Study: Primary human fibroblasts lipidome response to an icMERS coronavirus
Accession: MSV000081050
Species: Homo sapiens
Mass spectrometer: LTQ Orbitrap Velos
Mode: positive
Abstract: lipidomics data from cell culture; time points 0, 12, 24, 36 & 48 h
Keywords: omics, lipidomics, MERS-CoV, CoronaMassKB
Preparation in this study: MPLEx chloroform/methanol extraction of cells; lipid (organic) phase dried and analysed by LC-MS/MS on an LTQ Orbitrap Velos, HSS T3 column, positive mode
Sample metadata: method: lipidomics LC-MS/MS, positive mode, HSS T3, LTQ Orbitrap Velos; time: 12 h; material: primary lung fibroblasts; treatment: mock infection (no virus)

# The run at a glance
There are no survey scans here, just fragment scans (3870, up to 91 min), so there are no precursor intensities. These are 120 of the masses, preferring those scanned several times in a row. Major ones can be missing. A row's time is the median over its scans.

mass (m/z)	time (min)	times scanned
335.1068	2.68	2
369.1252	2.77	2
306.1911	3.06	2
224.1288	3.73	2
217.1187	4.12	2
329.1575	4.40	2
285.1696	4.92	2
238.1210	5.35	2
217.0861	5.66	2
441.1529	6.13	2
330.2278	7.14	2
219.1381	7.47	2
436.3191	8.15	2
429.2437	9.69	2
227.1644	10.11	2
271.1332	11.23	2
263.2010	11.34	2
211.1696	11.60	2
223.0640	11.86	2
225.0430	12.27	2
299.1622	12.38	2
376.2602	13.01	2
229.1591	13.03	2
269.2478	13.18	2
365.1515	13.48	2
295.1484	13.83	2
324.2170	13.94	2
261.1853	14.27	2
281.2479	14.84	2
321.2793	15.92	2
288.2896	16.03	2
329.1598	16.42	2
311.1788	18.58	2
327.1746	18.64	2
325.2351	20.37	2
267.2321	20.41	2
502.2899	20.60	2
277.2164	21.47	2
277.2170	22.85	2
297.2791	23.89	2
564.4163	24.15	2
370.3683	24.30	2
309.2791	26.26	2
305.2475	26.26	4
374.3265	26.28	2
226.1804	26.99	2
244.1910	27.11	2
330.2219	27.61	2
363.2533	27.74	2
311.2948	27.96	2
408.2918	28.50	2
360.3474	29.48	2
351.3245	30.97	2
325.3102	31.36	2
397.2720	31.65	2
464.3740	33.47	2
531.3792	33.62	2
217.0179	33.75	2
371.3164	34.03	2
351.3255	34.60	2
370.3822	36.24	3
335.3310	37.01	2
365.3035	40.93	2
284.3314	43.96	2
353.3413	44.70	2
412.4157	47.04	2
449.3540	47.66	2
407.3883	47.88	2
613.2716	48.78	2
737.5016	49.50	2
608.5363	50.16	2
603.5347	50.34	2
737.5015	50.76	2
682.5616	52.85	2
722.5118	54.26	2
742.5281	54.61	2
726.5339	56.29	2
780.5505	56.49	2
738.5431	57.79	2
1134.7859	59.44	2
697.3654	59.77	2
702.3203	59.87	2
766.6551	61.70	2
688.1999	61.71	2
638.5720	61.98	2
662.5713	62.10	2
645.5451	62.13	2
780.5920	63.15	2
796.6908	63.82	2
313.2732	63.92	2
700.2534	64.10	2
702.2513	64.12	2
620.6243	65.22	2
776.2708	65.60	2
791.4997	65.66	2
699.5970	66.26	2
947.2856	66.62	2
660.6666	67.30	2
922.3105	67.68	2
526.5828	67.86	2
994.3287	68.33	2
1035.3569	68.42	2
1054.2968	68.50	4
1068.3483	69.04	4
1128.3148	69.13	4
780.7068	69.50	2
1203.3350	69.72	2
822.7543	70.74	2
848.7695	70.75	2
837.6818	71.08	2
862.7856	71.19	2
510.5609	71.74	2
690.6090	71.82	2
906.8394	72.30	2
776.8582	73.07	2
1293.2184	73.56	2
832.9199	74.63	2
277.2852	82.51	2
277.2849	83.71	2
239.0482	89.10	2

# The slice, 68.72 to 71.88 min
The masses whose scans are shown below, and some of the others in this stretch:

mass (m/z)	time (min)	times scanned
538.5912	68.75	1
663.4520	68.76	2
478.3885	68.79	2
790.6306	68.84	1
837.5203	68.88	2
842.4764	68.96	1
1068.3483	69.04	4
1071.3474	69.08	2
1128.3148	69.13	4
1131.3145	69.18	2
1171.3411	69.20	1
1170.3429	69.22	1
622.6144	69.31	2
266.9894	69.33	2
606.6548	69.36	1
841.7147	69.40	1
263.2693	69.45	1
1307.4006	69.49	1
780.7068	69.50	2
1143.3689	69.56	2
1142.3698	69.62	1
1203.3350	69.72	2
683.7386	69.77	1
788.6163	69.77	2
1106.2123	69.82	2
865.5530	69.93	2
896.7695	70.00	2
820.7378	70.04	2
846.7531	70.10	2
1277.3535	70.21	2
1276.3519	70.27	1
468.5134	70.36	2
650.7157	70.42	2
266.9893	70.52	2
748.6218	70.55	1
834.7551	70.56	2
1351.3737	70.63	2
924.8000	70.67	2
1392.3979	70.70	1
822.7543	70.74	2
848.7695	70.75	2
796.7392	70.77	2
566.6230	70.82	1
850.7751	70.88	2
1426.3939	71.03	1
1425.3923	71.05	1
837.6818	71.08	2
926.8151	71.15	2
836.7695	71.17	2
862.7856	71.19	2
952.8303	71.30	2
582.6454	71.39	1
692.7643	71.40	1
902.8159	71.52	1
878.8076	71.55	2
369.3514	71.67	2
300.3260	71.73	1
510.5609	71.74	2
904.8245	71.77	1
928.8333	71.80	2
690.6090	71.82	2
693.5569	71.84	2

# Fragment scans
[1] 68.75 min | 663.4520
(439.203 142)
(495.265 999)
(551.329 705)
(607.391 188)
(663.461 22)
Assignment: [M+H]+ of C42H63O4P, probably Tris(2,4-di-tert-butylphenyl)phosphate, CC(C)(C)c1ccc(OP(=O)(Oc2ccc(C(C)(C)C)cc2C(C)(C)C)Oc2ccc(C(C)(C)C)cc2C(C)(C)C)c(C(C)(C)C)c1.
Peak formulas, by exact mass: m/z 663.461 C42H64O4P+ precursor; m/z 607.391 C38H56O4P+; m/z 551.329 C34H48O4P+; m/z 495.265 C30H40O4P+; m/z 439.203 C26H32O4P+
Candidates for C42H63O4P [M+H]+, with the chance of each: Tris(2,4-di-tert-butylphenyl)phosphate, CC(C)(C)c1ccc(OP(=O)(Oc2ccc(C(C)(C)C)cc2C(C)(C)C)Oc2ccc(C(C)(C)C)cc2C(C)(C)C)c(C(C)(C)C)c1: 80%; tris(3,5-ditert-butylphenyl) phosphate, CC(C)(C)c1cc(OP(=O)(Oc2cc(C(C)(C)C)cc(C(C)(C)C)c2)Oc2cc(C(C)(C)C)cc(C(C)(C)C)c2)cc(C(C)(C)C)c1: 4%; other: 16%

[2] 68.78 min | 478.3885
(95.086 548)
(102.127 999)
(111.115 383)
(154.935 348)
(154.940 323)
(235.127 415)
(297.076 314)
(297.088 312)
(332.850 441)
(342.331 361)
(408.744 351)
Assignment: Ion formula probably C29H52NO4+.

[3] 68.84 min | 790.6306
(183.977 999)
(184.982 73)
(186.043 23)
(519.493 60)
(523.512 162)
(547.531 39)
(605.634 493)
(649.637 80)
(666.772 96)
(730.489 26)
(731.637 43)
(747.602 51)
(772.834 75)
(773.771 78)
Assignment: Ion formula C44H89NO8P+; adduct and structure open.

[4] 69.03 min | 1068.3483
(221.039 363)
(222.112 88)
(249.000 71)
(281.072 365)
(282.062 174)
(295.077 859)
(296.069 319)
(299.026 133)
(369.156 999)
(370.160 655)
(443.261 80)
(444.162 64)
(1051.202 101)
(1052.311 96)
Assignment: Reads as siloxane background ion. A better scan would help confirm this.

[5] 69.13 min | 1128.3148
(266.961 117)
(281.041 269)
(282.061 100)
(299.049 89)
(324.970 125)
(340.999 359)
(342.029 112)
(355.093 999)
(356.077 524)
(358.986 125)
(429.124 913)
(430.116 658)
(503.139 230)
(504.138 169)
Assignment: Reads as siloxane background ion. A better scan would help confirm this.

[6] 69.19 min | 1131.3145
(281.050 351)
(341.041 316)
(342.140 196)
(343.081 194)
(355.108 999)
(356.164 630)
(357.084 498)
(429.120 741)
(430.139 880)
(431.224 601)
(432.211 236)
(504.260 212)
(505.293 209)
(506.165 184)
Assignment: Reads as siloxane background ion. A better scan would help confirm this.

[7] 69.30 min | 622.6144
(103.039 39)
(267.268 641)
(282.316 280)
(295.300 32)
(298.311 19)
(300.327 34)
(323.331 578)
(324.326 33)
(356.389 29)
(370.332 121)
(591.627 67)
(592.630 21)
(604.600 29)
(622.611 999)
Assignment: Ion formula probably C40H80NO3+. A better scan would help confirm this.
Peak formulas, by exact mass: m/z 622.611 C40H80NO3+ precursor; m/z 604.600 C40H78NO2+; m/z 370.332 C22H44NO3+; m/z 356.389 C23H50NO+; m/z 324.326 C21H42NO+; m/z 323.331 C22H43O+; m/z 300.327 C19H42NO+; m/z 295.300 C20H39O+; m/z 282.316 C19H40N+; m/z 267.268 C18H35O+; m/z 103.039 C4H7O3+

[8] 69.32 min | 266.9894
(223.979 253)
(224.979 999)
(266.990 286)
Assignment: Reads as inorganic or metal-containing ion.

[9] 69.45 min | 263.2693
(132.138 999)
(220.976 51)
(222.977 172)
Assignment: Ion formula probably C14H35N2O2+.
Peak formulas, by exact mass: m/z 132.138 C7H18NO+

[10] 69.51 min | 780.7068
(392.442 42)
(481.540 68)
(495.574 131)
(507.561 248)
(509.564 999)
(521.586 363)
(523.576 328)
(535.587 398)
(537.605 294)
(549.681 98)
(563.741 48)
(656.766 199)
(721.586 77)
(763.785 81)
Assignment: Ion formula probably C48H94NO6+.

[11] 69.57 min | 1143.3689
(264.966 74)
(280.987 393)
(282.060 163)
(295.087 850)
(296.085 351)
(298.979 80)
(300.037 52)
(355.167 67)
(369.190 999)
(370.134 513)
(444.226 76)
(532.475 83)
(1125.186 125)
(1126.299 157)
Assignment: Reads as siloxane background ion. A better scan would help confirm this.

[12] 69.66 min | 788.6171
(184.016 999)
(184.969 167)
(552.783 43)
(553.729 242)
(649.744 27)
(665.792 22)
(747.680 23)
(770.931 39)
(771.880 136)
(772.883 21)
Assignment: C44H87NO8P+; most likely C44H86NO8P as [M+H]+. No structure assigned.
Peak formulas, by exact mass: m/z 184.016 C7H7NO3P+

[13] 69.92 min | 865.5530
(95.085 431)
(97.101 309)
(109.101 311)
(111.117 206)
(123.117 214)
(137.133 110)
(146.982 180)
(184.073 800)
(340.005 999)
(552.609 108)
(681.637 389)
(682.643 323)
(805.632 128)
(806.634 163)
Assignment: Low-mass fragments fit 137.133 C10H17+, 123.117 C9H15+, 111.117 C8H15+, 109.101 C8H13+, 97.101 C7H13+, 95.085 C7H11+.

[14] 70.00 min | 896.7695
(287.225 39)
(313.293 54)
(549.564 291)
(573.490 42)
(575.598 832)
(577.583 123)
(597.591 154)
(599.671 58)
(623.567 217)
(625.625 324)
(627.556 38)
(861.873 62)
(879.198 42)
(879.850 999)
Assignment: Ion formula probably C57H102NO6+.

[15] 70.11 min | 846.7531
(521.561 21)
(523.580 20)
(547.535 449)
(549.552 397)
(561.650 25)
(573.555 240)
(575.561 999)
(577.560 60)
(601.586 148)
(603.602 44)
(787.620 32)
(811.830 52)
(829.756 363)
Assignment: Ion formula probably C53H100NO6+.
Peak formulas, by exact mass: m/z 829.756 C53H99NO5+•

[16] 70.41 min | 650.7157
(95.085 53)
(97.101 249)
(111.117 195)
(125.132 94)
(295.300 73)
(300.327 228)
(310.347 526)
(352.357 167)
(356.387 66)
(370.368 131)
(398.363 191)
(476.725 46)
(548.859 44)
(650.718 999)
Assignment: Reads as inorganic or metal-containing ion. A better scan would help confirm this.

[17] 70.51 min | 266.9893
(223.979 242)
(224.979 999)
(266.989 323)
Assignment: Reads as inorganic or metal-containing ion.

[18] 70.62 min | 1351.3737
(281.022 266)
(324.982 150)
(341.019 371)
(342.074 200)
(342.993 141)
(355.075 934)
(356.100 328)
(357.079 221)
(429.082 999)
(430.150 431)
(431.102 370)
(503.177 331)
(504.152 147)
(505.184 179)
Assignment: Reads as siloxane background ion. A better scan would help confirm this.

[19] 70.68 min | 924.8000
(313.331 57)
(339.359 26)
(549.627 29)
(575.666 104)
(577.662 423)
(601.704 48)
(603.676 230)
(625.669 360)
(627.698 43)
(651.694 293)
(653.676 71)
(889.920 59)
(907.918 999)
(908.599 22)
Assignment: Ion formula probably C59H106NO6+. A better scan would help confirm this.

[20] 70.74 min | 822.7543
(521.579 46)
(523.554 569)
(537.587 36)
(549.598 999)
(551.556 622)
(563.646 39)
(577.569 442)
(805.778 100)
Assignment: Ion formula probably C51H100NO6+.

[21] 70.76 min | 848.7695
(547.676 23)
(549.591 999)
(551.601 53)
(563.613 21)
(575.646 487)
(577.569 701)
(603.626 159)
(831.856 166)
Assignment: Ion formula C53H102NO6+; adduct and structure open. A better scan would help confirm this.

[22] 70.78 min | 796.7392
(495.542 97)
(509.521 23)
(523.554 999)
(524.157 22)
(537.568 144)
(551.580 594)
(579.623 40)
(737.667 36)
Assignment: Ion formula C49H98NO6+; adduct and structure open. A better scan would help confirm this.

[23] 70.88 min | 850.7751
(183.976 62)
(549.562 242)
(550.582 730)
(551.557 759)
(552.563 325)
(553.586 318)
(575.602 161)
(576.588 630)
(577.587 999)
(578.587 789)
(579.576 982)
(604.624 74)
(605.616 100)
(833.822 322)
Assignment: Ion formula probably C53H102NO6+. The selected precursor is its M+2 isotope peak.

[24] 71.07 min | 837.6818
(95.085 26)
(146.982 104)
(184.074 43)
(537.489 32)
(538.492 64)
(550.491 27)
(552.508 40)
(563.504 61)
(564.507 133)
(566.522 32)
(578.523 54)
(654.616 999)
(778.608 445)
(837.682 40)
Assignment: Likely the lipid SM 42:1;O2 (C47H95N2O6P, [M+Na]+).
Peak formulas, by exact mass: m/z 837.682 C47H95N2NaO6P+ precursor; m/z 778.608 C44H86NNaO6P+; m/z 146.982 C2H5NaO4P+

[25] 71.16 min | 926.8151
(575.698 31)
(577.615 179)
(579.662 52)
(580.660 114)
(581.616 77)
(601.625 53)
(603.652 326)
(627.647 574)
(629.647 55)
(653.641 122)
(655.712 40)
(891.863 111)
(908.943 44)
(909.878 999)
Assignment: Ion formula probably C59H108NO6+.

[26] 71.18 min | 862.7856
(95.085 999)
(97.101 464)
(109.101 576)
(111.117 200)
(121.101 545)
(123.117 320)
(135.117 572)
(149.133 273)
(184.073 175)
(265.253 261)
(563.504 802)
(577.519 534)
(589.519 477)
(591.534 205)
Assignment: triacylglycerol; TG 51:2; C54H100O6; [M+NH4]+. Only the total of carbons and double bonds is known.
Peak formulas, by exact mass: m/z 591.534 C38H71O4+; m/z 589.519 C38H69O4+; m/z 577.519 C37H69O4+; m/z 563.504 C36H67O4+; m/z 265.253 C18H33O+; m/z 149.133 C11H17+; m/z 135.117 C10H15+; m/z 123.117 C9H15+; m/z 121.101 C9H13+; m/z 111.117 C8H15+; m/z 109.101 C8H13+; m/z 97.101 C7H13+; m/z 95.085 C7H11+

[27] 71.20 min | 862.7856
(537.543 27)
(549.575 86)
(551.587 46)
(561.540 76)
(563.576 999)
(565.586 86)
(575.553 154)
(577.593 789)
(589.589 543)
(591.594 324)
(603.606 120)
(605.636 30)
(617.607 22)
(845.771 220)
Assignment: Ion formula probably C54H104NO6+. A better scan would help confirm this.
Peak formulas, by exact mass: m/z 603.606 C41H79O2+; m/z 589.589 C40H77O2+; m/z 577.593 C39H77O2+; m/z 563.576 C38H75O2+

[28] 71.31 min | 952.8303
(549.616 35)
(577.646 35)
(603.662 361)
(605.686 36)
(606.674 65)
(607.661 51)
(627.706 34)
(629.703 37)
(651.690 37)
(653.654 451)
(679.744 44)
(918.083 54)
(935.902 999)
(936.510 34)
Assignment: Ion formula probably C61H110NO6+. Much of the strong signal is not assigned to this ion.

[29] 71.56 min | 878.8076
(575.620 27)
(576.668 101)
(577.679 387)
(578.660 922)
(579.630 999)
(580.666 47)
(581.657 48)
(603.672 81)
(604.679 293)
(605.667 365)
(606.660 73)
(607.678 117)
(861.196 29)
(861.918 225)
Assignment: Ion formula probably C55H106NO6+. The selected precursor is its M+2 isotope peak.

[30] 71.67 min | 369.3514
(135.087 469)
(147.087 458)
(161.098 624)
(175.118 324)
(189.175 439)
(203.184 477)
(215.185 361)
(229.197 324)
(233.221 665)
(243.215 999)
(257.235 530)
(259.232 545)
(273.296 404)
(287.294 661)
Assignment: Ion formula C27H45+; adduct and structure open. A better scan would help confirm this. Much of the strong signal is not assigned to this ion.

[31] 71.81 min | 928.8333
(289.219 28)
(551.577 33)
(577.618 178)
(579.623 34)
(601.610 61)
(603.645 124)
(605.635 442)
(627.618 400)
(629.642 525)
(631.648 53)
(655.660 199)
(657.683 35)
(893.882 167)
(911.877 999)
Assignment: Ion formula probably C59H110NO6+. A better scan would help confirm this.

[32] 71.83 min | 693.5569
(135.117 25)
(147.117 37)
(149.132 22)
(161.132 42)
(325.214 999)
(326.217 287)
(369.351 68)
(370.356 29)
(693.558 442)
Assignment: Tentatively the lipid CE 20:5 (C47H74O2, [M+Na]+).
Peak formulas, by exact mass: m/z 693.558 C47H74NaO2+ precursor; m/z 369.351 C27H45+; m/z 325.214 C20H30NaO2+; m/z 161.132 C12H17+

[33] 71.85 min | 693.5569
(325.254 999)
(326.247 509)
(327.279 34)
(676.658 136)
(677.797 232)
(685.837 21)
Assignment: Ion formula probably C47H74NaO2+. A better scan would help confirm this.

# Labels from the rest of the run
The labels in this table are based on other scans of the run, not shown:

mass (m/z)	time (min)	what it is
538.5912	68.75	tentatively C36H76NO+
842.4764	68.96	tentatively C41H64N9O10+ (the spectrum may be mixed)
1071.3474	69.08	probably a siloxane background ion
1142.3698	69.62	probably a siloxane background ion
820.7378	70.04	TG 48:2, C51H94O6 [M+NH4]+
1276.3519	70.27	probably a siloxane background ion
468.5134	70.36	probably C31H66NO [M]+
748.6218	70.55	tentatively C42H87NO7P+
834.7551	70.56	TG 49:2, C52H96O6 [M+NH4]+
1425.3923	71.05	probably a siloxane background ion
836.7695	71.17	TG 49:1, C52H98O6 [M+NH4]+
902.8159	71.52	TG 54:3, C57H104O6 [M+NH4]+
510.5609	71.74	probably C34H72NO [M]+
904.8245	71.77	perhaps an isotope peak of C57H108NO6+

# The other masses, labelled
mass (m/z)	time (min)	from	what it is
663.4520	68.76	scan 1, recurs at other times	likely Tris(2,4-di-tert-butylphenyl)phosphate, C42H63O4P [M+H]+, usually a lab contaminant (perhaps background, or a peak's tail)
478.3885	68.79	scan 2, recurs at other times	tentatively C29H52NO4+ (perhaps background, or a peak's tail)
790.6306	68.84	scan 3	C44H89NO8P+
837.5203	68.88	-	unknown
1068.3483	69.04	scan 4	probably a siloxane background ion
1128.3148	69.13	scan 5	probably a siloxane background ion
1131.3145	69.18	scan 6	probably a siloxane background ion
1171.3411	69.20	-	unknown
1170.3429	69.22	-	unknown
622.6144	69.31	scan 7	tentatively C40H80NO3+
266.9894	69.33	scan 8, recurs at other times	probably an inorganic or metal-containing ion (perhaps background, or a peak's tail)
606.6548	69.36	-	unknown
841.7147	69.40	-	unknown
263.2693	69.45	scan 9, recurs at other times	tentatively C14H35N2O2+ (perhaps background, or a peak's tail)
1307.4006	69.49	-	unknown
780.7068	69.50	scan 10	tentatively C48H94NO6+
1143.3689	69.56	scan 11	probably a siloxane background ion
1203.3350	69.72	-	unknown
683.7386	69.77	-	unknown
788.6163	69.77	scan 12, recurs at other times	probably C44H86NO8P [M+H]+ (perhaps background, or a peak's tail)
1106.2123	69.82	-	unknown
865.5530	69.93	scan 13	unknown
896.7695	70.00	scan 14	tentatively C57H102NO6+
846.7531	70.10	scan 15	tentatively C53H100NO6+
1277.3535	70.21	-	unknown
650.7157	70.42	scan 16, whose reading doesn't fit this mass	unknown
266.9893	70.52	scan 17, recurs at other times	probably an inorganic or metal-containing ion (perhaps background, or a peak's tail)
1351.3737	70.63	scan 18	probably a siloxane background ion
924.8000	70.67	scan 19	tentatively C59H106NO6+
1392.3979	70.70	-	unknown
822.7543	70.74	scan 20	tentatively C51H100NO6+
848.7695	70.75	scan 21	probably C53H102NO6+
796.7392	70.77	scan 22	probably C49H98NO6+
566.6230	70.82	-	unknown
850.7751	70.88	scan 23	perhaps an isotope peak of C53H102NO6+
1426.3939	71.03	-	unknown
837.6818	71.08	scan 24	likely SM 42:1;O2, C47H95N2O6P [M+Na]+
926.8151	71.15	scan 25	tentatively C59H108NO6+
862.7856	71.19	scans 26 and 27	TG 51:2, C54H100O6 [M+NH4]+
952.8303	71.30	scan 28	tentatively C61H110NO6+ (the spectrum may be mixed)
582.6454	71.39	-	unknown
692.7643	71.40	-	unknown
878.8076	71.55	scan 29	perhaps an isotope peak of C55H106NO6+
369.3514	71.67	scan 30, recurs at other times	probably C27H45+ (the spectrum may be mixed) (perhaps background, or a peak's tail)
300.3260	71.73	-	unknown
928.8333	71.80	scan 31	tentatively C59H110NO6+
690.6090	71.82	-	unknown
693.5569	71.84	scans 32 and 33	tentatively CE 20:5, C47H74O2 [M+Na]+